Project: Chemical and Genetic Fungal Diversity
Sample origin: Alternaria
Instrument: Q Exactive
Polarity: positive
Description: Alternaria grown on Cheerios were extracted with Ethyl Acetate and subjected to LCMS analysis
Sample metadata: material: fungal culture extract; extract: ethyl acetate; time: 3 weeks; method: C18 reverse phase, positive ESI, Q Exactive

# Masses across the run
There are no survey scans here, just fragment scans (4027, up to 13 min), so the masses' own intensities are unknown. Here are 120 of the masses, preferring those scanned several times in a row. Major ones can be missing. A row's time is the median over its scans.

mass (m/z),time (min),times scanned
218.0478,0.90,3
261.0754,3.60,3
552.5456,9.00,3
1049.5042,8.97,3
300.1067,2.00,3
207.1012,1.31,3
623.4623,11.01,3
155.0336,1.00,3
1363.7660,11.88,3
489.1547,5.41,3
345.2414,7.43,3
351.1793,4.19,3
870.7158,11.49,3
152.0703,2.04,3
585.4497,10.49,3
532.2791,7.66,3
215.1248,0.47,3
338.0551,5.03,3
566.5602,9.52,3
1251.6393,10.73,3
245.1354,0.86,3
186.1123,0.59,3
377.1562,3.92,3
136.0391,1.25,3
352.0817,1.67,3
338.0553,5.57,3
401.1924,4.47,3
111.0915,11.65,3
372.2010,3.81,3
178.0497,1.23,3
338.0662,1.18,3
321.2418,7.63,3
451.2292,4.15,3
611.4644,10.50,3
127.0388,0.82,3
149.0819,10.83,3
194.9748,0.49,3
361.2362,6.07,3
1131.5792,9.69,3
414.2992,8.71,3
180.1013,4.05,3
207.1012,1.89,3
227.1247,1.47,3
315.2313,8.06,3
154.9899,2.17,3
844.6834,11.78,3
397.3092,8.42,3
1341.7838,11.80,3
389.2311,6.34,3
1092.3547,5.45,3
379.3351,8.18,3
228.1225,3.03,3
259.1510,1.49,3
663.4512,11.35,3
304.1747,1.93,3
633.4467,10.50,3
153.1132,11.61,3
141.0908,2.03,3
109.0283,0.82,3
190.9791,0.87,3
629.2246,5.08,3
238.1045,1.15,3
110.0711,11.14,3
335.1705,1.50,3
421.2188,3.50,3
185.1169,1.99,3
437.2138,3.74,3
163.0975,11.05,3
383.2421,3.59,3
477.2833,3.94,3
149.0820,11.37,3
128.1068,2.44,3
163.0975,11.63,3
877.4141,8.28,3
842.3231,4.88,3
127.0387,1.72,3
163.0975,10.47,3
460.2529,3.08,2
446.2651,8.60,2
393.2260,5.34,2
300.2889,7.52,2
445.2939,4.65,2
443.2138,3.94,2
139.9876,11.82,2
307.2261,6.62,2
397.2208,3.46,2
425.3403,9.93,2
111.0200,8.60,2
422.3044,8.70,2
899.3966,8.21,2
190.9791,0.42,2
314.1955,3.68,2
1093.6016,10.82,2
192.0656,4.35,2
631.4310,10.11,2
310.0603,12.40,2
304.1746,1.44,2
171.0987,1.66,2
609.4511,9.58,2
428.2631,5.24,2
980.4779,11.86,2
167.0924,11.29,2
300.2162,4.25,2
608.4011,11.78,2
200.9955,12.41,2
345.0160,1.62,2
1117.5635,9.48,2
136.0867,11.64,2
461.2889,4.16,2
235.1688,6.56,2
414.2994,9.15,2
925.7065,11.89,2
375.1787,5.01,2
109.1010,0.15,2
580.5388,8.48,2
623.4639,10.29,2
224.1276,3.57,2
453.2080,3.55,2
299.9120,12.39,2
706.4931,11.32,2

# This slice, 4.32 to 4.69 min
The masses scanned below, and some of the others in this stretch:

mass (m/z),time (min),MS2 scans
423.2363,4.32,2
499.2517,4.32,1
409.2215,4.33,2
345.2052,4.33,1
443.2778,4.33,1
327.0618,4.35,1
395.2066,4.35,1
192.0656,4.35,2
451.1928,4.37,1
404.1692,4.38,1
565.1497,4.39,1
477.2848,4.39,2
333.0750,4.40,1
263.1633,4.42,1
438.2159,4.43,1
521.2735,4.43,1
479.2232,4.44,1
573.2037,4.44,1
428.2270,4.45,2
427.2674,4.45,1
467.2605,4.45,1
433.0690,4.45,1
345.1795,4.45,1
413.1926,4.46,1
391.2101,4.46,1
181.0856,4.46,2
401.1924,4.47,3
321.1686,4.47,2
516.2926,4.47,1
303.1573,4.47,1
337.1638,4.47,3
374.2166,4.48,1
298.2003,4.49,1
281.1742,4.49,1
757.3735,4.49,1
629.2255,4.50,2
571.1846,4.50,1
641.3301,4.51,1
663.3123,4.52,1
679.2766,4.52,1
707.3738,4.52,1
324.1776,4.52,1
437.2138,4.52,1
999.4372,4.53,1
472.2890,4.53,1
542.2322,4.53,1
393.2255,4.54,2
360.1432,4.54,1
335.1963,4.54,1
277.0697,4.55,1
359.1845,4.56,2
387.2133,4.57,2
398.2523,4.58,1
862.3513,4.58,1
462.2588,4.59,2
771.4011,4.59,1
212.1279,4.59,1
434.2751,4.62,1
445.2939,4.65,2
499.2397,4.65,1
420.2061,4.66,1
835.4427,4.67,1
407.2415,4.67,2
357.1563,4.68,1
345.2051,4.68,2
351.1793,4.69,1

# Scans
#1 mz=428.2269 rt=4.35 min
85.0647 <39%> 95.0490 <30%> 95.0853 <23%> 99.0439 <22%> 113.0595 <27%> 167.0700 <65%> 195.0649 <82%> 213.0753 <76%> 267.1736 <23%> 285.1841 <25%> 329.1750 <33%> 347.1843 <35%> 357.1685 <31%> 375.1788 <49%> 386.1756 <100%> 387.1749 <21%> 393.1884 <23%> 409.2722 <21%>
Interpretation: C21H34NO8+; most likely C21H30O8 as [M+NH4]+. No structure assigned. (p = 0.93).
Assigned peaks:
375.1788 C21H27O6+
357.1685 C21H25O5+
347.1843 C20H27O5+
329.1750 C20H25O4+
285.1841 C19H25O2+
267.1736 C19H23O+
213.0753 C10H13O5+
195.0649 C10H11O4+
167.0700 C9H11O3+
113.0595 C6H9O2+
99.0439 C5H7O2+
95.0853 C7H11+
95.0490 C6H7O+
85.0647 C5H9O+

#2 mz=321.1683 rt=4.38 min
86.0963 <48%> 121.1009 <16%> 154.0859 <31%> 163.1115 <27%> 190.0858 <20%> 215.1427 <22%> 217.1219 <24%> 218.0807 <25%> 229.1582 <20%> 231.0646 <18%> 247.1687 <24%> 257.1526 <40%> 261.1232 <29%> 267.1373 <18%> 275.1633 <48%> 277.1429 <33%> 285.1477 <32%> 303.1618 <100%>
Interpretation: Mass differences fit 2 H2O to 285.1477, CH2O2 to 275.1633, CH2O2 + H2O to 257.1526, C2H2O3 to 247.1687. Low-mass fragments fit 163.1115 C11H15O+, 154.0859 C8H12NO2+, 86.0963 C5H12N+. No formula scored well. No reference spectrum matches.

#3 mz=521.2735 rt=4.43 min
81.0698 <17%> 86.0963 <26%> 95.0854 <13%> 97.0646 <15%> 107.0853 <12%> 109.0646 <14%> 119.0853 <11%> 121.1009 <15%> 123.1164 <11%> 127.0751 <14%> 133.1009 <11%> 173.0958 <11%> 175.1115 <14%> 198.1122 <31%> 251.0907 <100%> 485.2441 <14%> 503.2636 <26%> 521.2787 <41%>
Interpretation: Mass differences fit H2O to 503.2636. Low-mass fragments fit 133.1009 C10H13+, 127.0751 C7H11O2+, 123.1164 C9H15+, 119.0853 C9H11+, 109.0646 C7H9O+, 107.0853 C8H11+, 97.0646 C6H9O+, 95.0854 C7H11+, 86.0963 C5H12N+, 81.0698 C6H9+. Ranked ion formulas (unconfirmed): C29H37N4O5+ 0.14. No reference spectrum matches.

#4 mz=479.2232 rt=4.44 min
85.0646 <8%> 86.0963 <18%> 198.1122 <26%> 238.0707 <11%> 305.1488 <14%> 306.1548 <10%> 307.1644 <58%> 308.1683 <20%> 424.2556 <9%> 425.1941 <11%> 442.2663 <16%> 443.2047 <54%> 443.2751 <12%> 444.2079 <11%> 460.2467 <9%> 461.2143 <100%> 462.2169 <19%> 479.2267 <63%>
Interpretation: Low-mass fragments fit 86.0963 C5H12N+, 85.0646 C5H9O+. No formula scored well. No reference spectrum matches.

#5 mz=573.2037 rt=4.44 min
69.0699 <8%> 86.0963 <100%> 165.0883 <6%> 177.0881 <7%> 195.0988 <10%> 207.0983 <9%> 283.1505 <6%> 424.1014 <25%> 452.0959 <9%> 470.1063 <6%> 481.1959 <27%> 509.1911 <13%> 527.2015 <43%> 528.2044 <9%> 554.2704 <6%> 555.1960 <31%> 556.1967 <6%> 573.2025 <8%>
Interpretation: Low-mass fragments fit 86.0963 C5H12N+, 69.0699 C5H9+. No formula scored well. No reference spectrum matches.

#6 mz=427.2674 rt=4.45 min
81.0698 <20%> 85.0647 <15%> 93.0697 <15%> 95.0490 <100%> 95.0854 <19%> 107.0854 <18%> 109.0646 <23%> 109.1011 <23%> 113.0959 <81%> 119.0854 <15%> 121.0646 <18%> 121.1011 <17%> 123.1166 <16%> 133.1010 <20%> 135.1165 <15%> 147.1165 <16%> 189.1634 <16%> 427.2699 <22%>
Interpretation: Best ion formula, uncertain: C23H39O7+. This ion alone may not settle the call. (p = 0.56).
Assigned peaks:
427.2699 C23H39O7+ precursor
189.1634 C14H21+
147.1165 C11H15+
135.1165 C10H15+
133.1010 C10H13+
123.1166 C9H15+
121.0646 C8H9O+
119.0854 C9H11+
113.0959 C7H13O+
109.1011 C8H13+
109.0646 C7H9O+
107.0854 C8H11+
95.0854 C7H11+
95.0490 C6H7O+
93.0697 C7H9+
85.0647 C5H9O+
81.0698 C6H9+

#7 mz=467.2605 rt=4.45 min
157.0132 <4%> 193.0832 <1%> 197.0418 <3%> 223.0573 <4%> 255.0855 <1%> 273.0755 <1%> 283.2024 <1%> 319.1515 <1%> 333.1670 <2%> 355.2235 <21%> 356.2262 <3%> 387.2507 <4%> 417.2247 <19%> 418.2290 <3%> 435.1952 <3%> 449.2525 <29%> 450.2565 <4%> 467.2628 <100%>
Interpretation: C23H40NaO8+; most likely C23H40O8 as [M+Na]+. No structure assigned. (p = 0.93).
Assigned peaks:
467.2628 C23H40NaO8+ precursor
387.2507 C22H36NaO4+
333.1670 C17H26NaO5+
319.1515 C16H24NaO5+
283.2024 C18H28NaO+
255.0855 C12H15O6+
223.0573 C9H12NaO5+
197.0418 C7H10NaO5+
193.0832 C9H14NaO3+
157.0132 C6H5O5+

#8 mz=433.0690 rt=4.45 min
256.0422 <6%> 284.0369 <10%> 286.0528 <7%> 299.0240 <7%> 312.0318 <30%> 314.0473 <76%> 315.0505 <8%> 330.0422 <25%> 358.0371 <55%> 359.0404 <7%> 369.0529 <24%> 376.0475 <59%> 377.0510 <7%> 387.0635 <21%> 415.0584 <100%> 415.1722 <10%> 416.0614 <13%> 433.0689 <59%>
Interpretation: Reads as iron adduct ion (FeC18H21N2O7+). (p = 0.57)

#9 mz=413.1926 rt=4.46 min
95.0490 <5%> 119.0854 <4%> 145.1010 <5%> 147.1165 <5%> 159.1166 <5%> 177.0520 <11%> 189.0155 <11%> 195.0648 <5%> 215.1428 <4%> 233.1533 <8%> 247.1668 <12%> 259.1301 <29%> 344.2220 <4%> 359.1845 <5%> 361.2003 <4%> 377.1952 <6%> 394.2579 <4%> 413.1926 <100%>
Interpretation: C22H30NaO6+; most likely C22H30O6 as [M+Na]+. No structure assigned. (p = 0.98).
Assigned peaks:
413.1926 C22H30NaO6+ precursor
377.1952 C21H29O6+
361.2003 C21H29O5+
359.1845 C21H27O5+
259.1301 C14H20NaO3+
247.1668 C14H24NaO2+
233.1533 C15H21O2+
215.1428 C15H19O+
195.0648 C10H11O4+
189.0155 C8H6NaO4+
177.0520 C8H10NaO3+
159.1166 C12H15+
147.1165 C11H15+
145.1010 C11H13+
119.0854 C9H11+
95.0490 C6H7O+

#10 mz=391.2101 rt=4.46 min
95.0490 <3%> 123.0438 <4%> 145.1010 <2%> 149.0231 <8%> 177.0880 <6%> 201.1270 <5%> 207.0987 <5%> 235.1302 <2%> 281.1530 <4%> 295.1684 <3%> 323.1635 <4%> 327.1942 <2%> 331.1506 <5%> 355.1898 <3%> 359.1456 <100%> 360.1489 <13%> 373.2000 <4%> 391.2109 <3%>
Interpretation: Appears at about the same time as scan 9, and the two masses fit one molecule, C22H30O6, as [M+Na]+ there and [M+H]+ here. The ion is then C22H31O6+.

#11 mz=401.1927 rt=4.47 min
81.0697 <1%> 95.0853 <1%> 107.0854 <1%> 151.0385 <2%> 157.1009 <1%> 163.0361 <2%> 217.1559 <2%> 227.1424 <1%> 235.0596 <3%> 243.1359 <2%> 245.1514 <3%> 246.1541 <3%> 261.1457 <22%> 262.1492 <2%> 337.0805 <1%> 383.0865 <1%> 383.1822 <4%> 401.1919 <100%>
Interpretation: C21H30NaO6+; most likely C21H30O6 as [M+Na]+. No structure assigned. (p = 0.97).
Assigned peaks:
401.1919 C21H30NaO6+ precursor
383.1822 C21H28NaO5+
261.1457 C14H22NaO3+
245.1514 C14H22NaO2+
243.1359 C14H20NaO2+
235.0596 C12H11O5+
227.1424 C16H19O+
217.1559 C13H22NaO+
163.0361 C7H8NaO3+
157.1009 C12H13+
151.0385 C8H7O3+
107.0854 C8H11+
95.0853 C7H11+
81.0697 C6H9+

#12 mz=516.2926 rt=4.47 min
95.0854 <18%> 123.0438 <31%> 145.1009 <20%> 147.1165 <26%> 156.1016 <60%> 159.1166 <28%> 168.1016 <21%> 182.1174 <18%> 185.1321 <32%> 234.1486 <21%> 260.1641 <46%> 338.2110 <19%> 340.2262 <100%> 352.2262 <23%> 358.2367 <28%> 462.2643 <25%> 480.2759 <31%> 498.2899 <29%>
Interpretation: C29H42NO7+; most likely C29H41NO7 as [M+H]+. No structure assigned. (p = 0.82).
Assigned peaks:
462.2643 C29H36NO4+
358.2367 C22H32NO3+
352.2262 C23H30NO2+
340.2262 C22H30NO2+
338.2110 C22H28NO2+
260.1641 C16H22NO2+
234.1486 C14H20NO2+
185.1321 C14H17+
182.1174 C10H16NO2+
168.1016 C9H14NO2+
159.1166 C12H15+
156.1016 C8H14NO2+
147.1165 C11H15+
145.1009 C11H13+
123.0438 C7H7O2+
95.0854 C7H11+

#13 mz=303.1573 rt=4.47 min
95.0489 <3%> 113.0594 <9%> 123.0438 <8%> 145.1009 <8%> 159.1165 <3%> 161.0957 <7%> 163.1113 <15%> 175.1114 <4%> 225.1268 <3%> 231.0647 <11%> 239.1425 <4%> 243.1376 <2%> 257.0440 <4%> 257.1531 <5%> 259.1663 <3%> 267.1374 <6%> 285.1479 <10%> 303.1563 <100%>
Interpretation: Mass differences fit H2O to 285.1479, 2 H2O to 267.1374, CH2O2 to 257.1531, CH2O2 + H2O to 239.1425. Ranked ion formulas (unconfirmed): C18H23O4+ 0.88. If C18H23O4+: fragment formulas: 285.1479 C18H21O3+, 267.1374 C18H19O2+, 257.1531 C17H21O2+, 243.1376 C16H19O2+, 239.1425 C17H19O+, 231.0647 C13H11O4+, 225.1268 C16H17O+, 175.1114 C12H15O+, 163.1113 C11H15O+, 161.0957 C11H13O+, 159.1165 C12H15+, 145.1009 C11H13+, 123.0438 C7H7O2+, 113.0594 C6H9O2+, 95.0489 C6H7O+. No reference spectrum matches. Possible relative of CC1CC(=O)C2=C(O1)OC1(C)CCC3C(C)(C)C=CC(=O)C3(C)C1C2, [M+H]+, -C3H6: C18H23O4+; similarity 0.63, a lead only.

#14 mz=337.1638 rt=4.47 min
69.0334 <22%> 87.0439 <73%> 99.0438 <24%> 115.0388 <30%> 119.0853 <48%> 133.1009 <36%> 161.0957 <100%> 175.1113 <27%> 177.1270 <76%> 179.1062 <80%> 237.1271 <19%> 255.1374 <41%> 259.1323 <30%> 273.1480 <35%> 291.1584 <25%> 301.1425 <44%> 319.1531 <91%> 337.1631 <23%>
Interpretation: Composition C18H25O6+; not identified further. (p = 0.99).
Assigned peaks:
337.1631 C18H25O6+ precursor
319.1531 C18H23O5+
301.1425 C18H21O4+
291.1584 C17H23O4+
273.1480 C17H21O3+
259.1323 C16H19O3+
255.1374 C17H19O2+
237.1271 C17H17O+
179.1062 C11H15O2+
177.1270 C12H17O+
175.1113 C12H15O+
161.0957 C11H13O+
133.1009 C10H13+
119.0853 C9H11+
115.0388 C5H7O3+
99.0438 C5H7O2+
87.0439 C4H7O2+
69.0334 C4H5O+

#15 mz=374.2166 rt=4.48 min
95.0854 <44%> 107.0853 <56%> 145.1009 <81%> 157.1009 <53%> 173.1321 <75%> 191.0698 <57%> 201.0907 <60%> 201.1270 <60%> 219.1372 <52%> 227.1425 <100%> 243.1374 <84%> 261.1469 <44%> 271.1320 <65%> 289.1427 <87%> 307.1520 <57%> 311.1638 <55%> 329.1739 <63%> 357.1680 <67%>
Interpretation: Best ion formula, uncertain: C18H32NO7+. (p = 0.60).
Assigned peaks:
289.1427 C17H21O4+
271.1320 C17H19O3+
243.1374 C16H19O2+
227.1425 C16H19O+
201.1270 C14H17O+
201.0907 C13H13O2+
191.0698 C11H11O3+
173.1321 C13H17+
157.1009 C12H13+
145.1009 C11H13+
107.0853 C8H11+
95.0854 C7H11+

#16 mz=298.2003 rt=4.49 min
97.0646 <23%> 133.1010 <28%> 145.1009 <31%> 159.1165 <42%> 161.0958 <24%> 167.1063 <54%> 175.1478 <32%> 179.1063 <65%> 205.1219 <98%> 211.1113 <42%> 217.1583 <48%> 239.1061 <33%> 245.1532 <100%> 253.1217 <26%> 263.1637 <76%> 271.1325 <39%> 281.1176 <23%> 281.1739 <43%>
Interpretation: C16H28NO4+; most likely C16H24O4 as [M+NH4]+. No structure assigned. (p = 1.00).
Assigned peaks:
281.1739 C16H25O4+
263.1637 C16H23O3+
245.1532 C16H21O2+
217.1583 C15H21O+
205.1219 C13H17O2+
179.1063 C11H15O2+
175.1478 C13H19+
167.1063 C10H15O2+
161.0958 C11H13O+
159.1165 C12H15+
145.1009 C11H13+
133.1010 C10H13+
97.0646 C6H9O+

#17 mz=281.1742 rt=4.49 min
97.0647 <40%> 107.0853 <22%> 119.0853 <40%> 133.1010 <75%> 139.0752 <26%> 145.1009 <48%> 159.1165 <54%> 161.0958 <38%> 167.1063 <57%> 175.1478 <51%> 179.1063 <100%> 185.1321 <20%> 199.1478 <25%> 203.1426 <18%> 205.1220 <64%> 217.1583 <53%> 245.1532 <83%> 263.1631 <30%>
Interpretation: Appears at about the same time as scan 16, and together they fit one molecule, C16H24O4, as [M+NH4]+ there and [M+H]+ here. So this ion is probably C16H25O4+.
Assigned peaks:
263.1631 C16H23O3+
245.1532 C16H21O2+
217.1583 C15H21O+
205.1220 C13H17O2+
203.1426 C14H19O+
199.1478 C15H19+
185.1321 C14H17+
179.1063 C11H15O2+
175.1478 C13H19+
167.1063 C10H15O2+
161.0958 C11H13O+
159.1165 C12H15+
145.1009 C11H13+
139.0752 C8H11O2+
133.1010 C10H13+
119.0853 C9H11+
107.0853 C8H11+
97.0647 C6H9O+

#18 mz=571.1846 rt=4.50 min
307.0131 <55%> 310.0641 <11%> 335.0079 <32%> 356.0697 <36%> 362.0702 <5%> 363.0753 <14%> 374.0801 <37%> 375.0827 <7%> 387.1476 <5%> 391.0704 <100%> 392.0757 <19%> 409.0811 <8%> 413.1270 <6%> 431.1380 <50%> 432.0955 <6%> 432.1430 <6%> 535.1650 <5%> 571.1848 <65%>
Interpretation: Ranked ion formulas (unconfirmed): C27H31N4O8S+ 0.18. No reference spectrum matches.

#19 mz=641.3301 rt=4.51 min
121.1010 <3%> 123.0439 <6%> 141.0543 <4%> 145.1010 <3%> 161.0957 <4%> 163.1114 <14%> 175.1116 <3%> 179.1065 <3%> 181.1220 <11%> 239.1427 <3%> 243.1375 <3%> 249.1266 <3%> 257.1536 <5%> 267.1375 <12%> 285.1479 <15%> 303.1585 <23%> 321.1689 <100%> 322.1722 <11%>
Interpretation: Composition C36H49O10+; not identified further. (p = 0.93).
Assigned peaks:
321.1689 C18H25O5+
303.1585 C18H23O4+
285.1479 C18H21O3+
267.1375 C18H19O2+
257.1536 C17H21O2+
181.1220 C11H17O2+
163.1114 C11H15O+
123.0439 C7H7O2+

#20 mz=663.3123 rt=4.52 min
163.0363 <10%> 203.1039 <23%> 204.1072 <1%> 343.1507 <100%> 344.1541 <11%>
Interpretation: Composition C36H48NaO10+; not identified further. (p = 0.92).
Assigned peaks:
343.1507 C18H24NaO5+
203.1039 C11H16NaO2+
163.0363 C7H8NaO3+

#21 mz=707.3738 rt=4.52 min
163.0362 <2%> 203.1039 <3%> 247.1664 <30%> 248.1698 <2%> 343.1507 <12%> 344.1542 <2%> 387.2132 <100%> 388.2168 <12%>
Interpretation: Ranked ion formulas (unconfirmed): C39H56NaO10+ 0.38. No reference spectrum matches.

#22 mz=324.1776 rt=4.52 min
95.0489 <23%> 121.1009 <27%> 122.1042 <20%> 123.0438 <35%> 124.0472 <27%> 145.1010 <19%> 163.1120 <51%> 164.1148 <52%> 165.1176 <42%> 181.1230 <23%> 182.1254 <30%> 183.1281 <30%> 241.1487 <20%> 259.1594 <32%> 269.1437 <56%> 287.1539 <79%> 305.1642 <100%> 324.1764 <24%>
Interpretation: Best ion formula, uncertain: C15H27NNaO5+. This scan alone may not settle the call. Much of the strong signal is not assigned to this ion.

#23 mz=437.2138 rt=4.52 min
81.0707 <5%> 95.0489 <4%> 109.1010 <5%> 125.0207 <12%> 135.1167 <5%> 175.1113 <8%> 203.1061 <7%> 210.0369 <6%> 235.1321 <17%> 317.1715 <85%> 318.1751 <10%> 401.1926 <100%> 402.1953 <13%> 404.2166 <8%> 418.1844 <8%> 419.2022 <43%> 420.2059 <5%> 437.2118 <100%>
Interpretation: Best ion formula, uncertain: C21H34NaO8+. (p = 0.56).
Assigned peaks:
437.2118 C21H34NaO8+ precursor
419.2022 C21H32NaO7+
317.1715 C17H26NaO4+
235.1321 C14H19O3+
203.1061 C13H15O2+
175.1113 C12H15O+
135.1167 C10H15+
125.0207 C4H6NaO3+
109.1010 C8H13+
95.0489 C6H7O+
81.0707 C6H9+

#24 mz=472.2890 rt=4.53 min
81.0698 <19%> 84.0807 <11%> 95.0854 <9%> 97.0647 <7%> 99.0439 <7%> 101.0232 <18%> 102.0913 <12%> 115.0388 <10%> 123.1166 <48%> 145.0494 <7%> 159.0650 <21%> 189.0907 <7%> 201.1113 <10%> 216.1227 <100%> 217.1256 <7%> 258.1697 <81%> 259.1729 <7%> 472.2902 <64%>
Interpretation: Best ion formula, uncertain: C24H42NO8+. This scan alone may not settle the call. (p = 0.77).
Assigned peaks:
472.2902 C24H42NO8+ precursor
258.1697 C13H24NO4+
216.1227 C10H18NO4+
201.1113 C10H17O4+
189.0907 C12H13O2+
159.0650 C7H11O4+
145.0494 C6H9O4+
123.1166 C9H15+
115.0388 C5H7O3+
102.0913 C5H12NO+
101.0232 C4H5O3+
99.0439 C5H7O2+
97.0647 C6H9O+
95.0854 C7H11+
84.0807 C5H10N+
81.0698 C6H9+

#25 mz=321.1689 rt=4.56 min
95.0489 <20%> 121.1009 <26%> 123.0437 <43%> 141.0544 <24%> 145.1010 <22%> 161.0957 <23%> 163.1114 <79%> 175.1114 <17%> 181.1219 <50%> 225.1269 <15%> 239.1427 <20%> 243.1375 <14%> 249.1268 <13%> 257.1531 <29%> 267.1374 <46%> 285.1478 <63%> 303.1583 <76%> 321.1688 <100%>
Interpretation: Composition C18H25O5+; not identified further. (p = 1.00).
Assigned peaks:
321.1688 C18H25O5+ precursor
303.1583 C18H23O4+
285.1478 C18H21O3+
267.1374 C18H19O2+
257.1531 C17H21O2+
249.1268 C18H17O+
243.1375 C16H19O2+
239.1427 C17H19O+
225.1269 C16H17O+
181.1219 C11H17O2+
175.1114 C12H15O+
163.1114 C11H15O+
161.0957 C11H13O+
145.1010 C11H13+
141.0544 C7H9O3+
123.0437 C7H7O2+
95.0489 C6H7O+

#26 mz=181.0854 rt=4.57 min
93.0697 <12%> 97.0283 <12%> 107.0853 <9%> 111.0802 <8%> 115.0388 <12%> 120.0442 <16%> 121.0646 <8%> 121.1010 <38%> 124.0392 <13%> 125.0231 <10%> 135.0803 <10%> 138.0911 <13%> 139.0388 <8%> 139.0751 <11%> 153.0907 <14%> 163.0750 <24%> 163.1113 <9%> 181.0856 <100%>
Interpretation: Composition C10H13O3+; not identified further. (p = 1.00).
Assigned peaks:
181.0856 C10H13O3+ precursor
163.0750 C10H11O2+
153.0907 C9H13O2+
139.0751 C8H11O2+
139.0388 C7H7O3+
135.0803 C9H11O+
125.0231 C6H5O3+
121.0646 C8H9O+
115.0388 C5H7O3+
111.0802 C7H11O+
107.0853 C8H11+
97.0283 C5H5O2+
93.0697 C7H9+

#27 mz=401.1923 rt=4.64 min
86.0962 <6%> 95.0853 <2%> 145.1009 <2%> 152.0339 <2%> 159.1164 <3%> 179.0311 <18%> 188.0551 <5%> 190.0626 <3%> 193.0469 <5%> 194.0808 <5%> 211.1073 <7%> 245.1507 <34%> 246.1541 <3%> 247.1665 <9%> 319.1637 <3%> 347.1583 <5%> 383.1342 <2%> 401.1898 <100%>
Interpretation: Low-mass fragments fit 159.1164 C12H15+, 145.1009 C11H13+, 95.0853 C7H11+, 86.0962 C5H12N+. No formula scored well. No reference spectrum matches.

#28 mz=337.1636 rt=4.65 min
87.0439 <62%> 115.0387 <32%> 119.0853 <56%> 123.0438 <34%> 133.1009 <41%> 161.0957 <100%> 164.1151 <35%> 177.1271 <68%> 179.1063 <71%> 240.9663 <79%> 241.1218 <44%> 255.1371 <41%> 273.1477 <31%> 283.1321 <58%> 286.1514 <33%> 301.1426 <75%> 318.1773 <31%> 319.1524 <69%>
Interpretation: C18H25O6+; most likely C18H24O6 as [M+H]+. No structure assigned. (p = 0.72).
Possible structures for C18H24O6 [M+H]+ (probability):
Dihydrotetrodecamycin, CC1OC(=O)C2=C1OC1C(O)C3(O)CCCCC3C(C)(C2=O)C1C 5%
CC(CCC(=O)O)C1=CCC2(C)OC3=C(CC12)C(=O)C(O)CC3O (in silico) 3%
other 92%
Assigned peaks:
319.1524 C18H23O5+
301.1426 C18H21O4+
283.1321 C18H19O3+
273.1477 C17H21O3+
255.1371 C17H19O2+
241.1218 C16H17O2+
179.1063 C11H15O2+
177.1271 C12H17O+
161.0957 C11H13O+
133.1009 C10H13+
123.0438 C7H7O2+
119.0853 C9H11+
115.0387 C5H7O3+
87.0439 C4H7O2+

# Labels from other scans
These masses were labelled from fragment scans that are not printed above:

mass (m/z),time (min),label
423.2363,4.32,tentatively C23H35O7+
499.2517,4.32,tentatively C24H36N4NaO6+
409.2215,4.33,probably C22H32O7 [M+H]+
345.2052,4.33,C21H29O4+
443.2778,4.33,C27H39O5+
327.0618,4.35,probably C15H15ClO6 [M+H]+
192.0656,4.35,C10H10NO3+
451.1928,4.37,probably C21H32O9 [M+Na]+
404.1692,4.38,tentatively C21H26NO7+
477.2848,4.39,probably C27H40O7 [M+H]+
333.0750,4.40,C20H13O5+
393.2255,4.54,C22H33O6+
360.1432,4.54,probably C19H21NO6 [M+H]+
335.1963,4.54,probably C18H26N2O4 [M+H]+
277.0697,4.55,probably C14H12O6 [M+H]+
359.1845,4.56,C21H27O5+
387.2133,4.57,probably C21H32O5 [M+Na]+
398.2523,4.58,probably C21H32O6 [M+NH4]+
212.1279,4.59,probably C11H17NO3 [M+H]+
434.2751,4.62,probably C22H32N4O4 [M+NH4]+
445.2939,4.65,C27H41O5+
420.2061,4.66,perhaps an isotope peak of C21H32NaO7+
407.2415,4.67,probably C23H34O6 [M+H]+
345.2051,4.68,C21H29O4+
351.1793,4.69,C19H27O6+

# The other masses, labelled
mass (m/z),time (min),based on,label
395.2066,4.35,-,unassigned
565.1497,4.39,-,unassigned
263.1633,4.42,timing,probably [M+H-H2O]+ of the molecule that gives 298.2003 (C16H24O4)
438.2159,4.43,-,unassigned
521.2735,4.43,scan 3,unassigned
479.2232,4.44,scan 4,unassigned
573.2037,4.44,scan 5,unassigned
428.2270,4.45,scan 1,probably C21H30O8 [M+NH4]+
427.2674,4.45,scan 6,tentatively C23H39O7+
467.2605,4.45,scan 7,probably C23H40O8 [M+Na]+
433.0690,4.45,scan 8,probably an iron adduct ion
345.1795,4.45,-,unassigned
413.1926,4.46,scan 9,probably C22H30O6 [M+Na]+
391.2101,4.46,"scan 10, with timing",probably [M+H]+ of the molecule that gives 413.1926 (C22H30O6)
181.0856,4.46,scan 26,C10H13O3+
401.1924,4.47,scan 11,probably C21H30O6 [M+Na]+
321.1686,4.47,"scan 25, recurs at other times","C18H25O5+ (perhaps background, or a peak's tail)"
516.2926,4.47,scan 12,probably C29H41NO7 [M+H]+
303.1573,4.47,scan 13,unassigned
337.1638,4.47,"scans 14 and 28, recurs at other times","probably C18H24O6 [M+H]+ (perhaps background, or a peak's tail)"
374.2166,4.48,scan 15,tentatively C18H32NO7+
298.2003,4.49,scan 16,probably C16H24O4 [M+NH4]+
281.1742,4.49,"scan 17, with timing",probably [M+H]+ of the molecule that gives 298.2003 (C16H24O4)
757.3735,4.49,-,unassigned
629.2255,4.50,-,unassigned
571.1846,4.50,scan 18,unassigned
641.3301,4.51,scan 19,C36H49O10+
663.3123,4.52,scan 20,C36H48NaO10+
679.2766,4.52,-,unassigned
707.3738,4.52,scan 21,unassigned
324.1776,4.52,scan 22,tentatively C15H27NNaO5+ (the spectrum may be mixed)
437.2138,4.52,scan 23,tentatively C21H34NaO8+
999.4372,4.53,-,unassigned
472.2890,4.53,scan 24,tentatively C24H42NO8+
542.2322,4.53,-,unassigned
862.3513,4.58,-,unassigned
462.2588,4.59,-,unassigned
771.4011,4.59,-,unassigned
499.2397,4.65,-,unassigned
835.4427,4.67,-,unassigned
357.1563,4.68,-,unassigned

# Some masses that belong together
- At 4.46 min, 2 masses probably come from one molecule, C22H30O6: 413.1926 [M+Na]+ and 391.2101 [M+H]+.
- At 4.49 min, 3 masses probably come from one molecule, C16H24O4: 298.2003 [M+NH4]+, 281.1742 [M+H]+ and 263.1633 [M+H-H2O]+.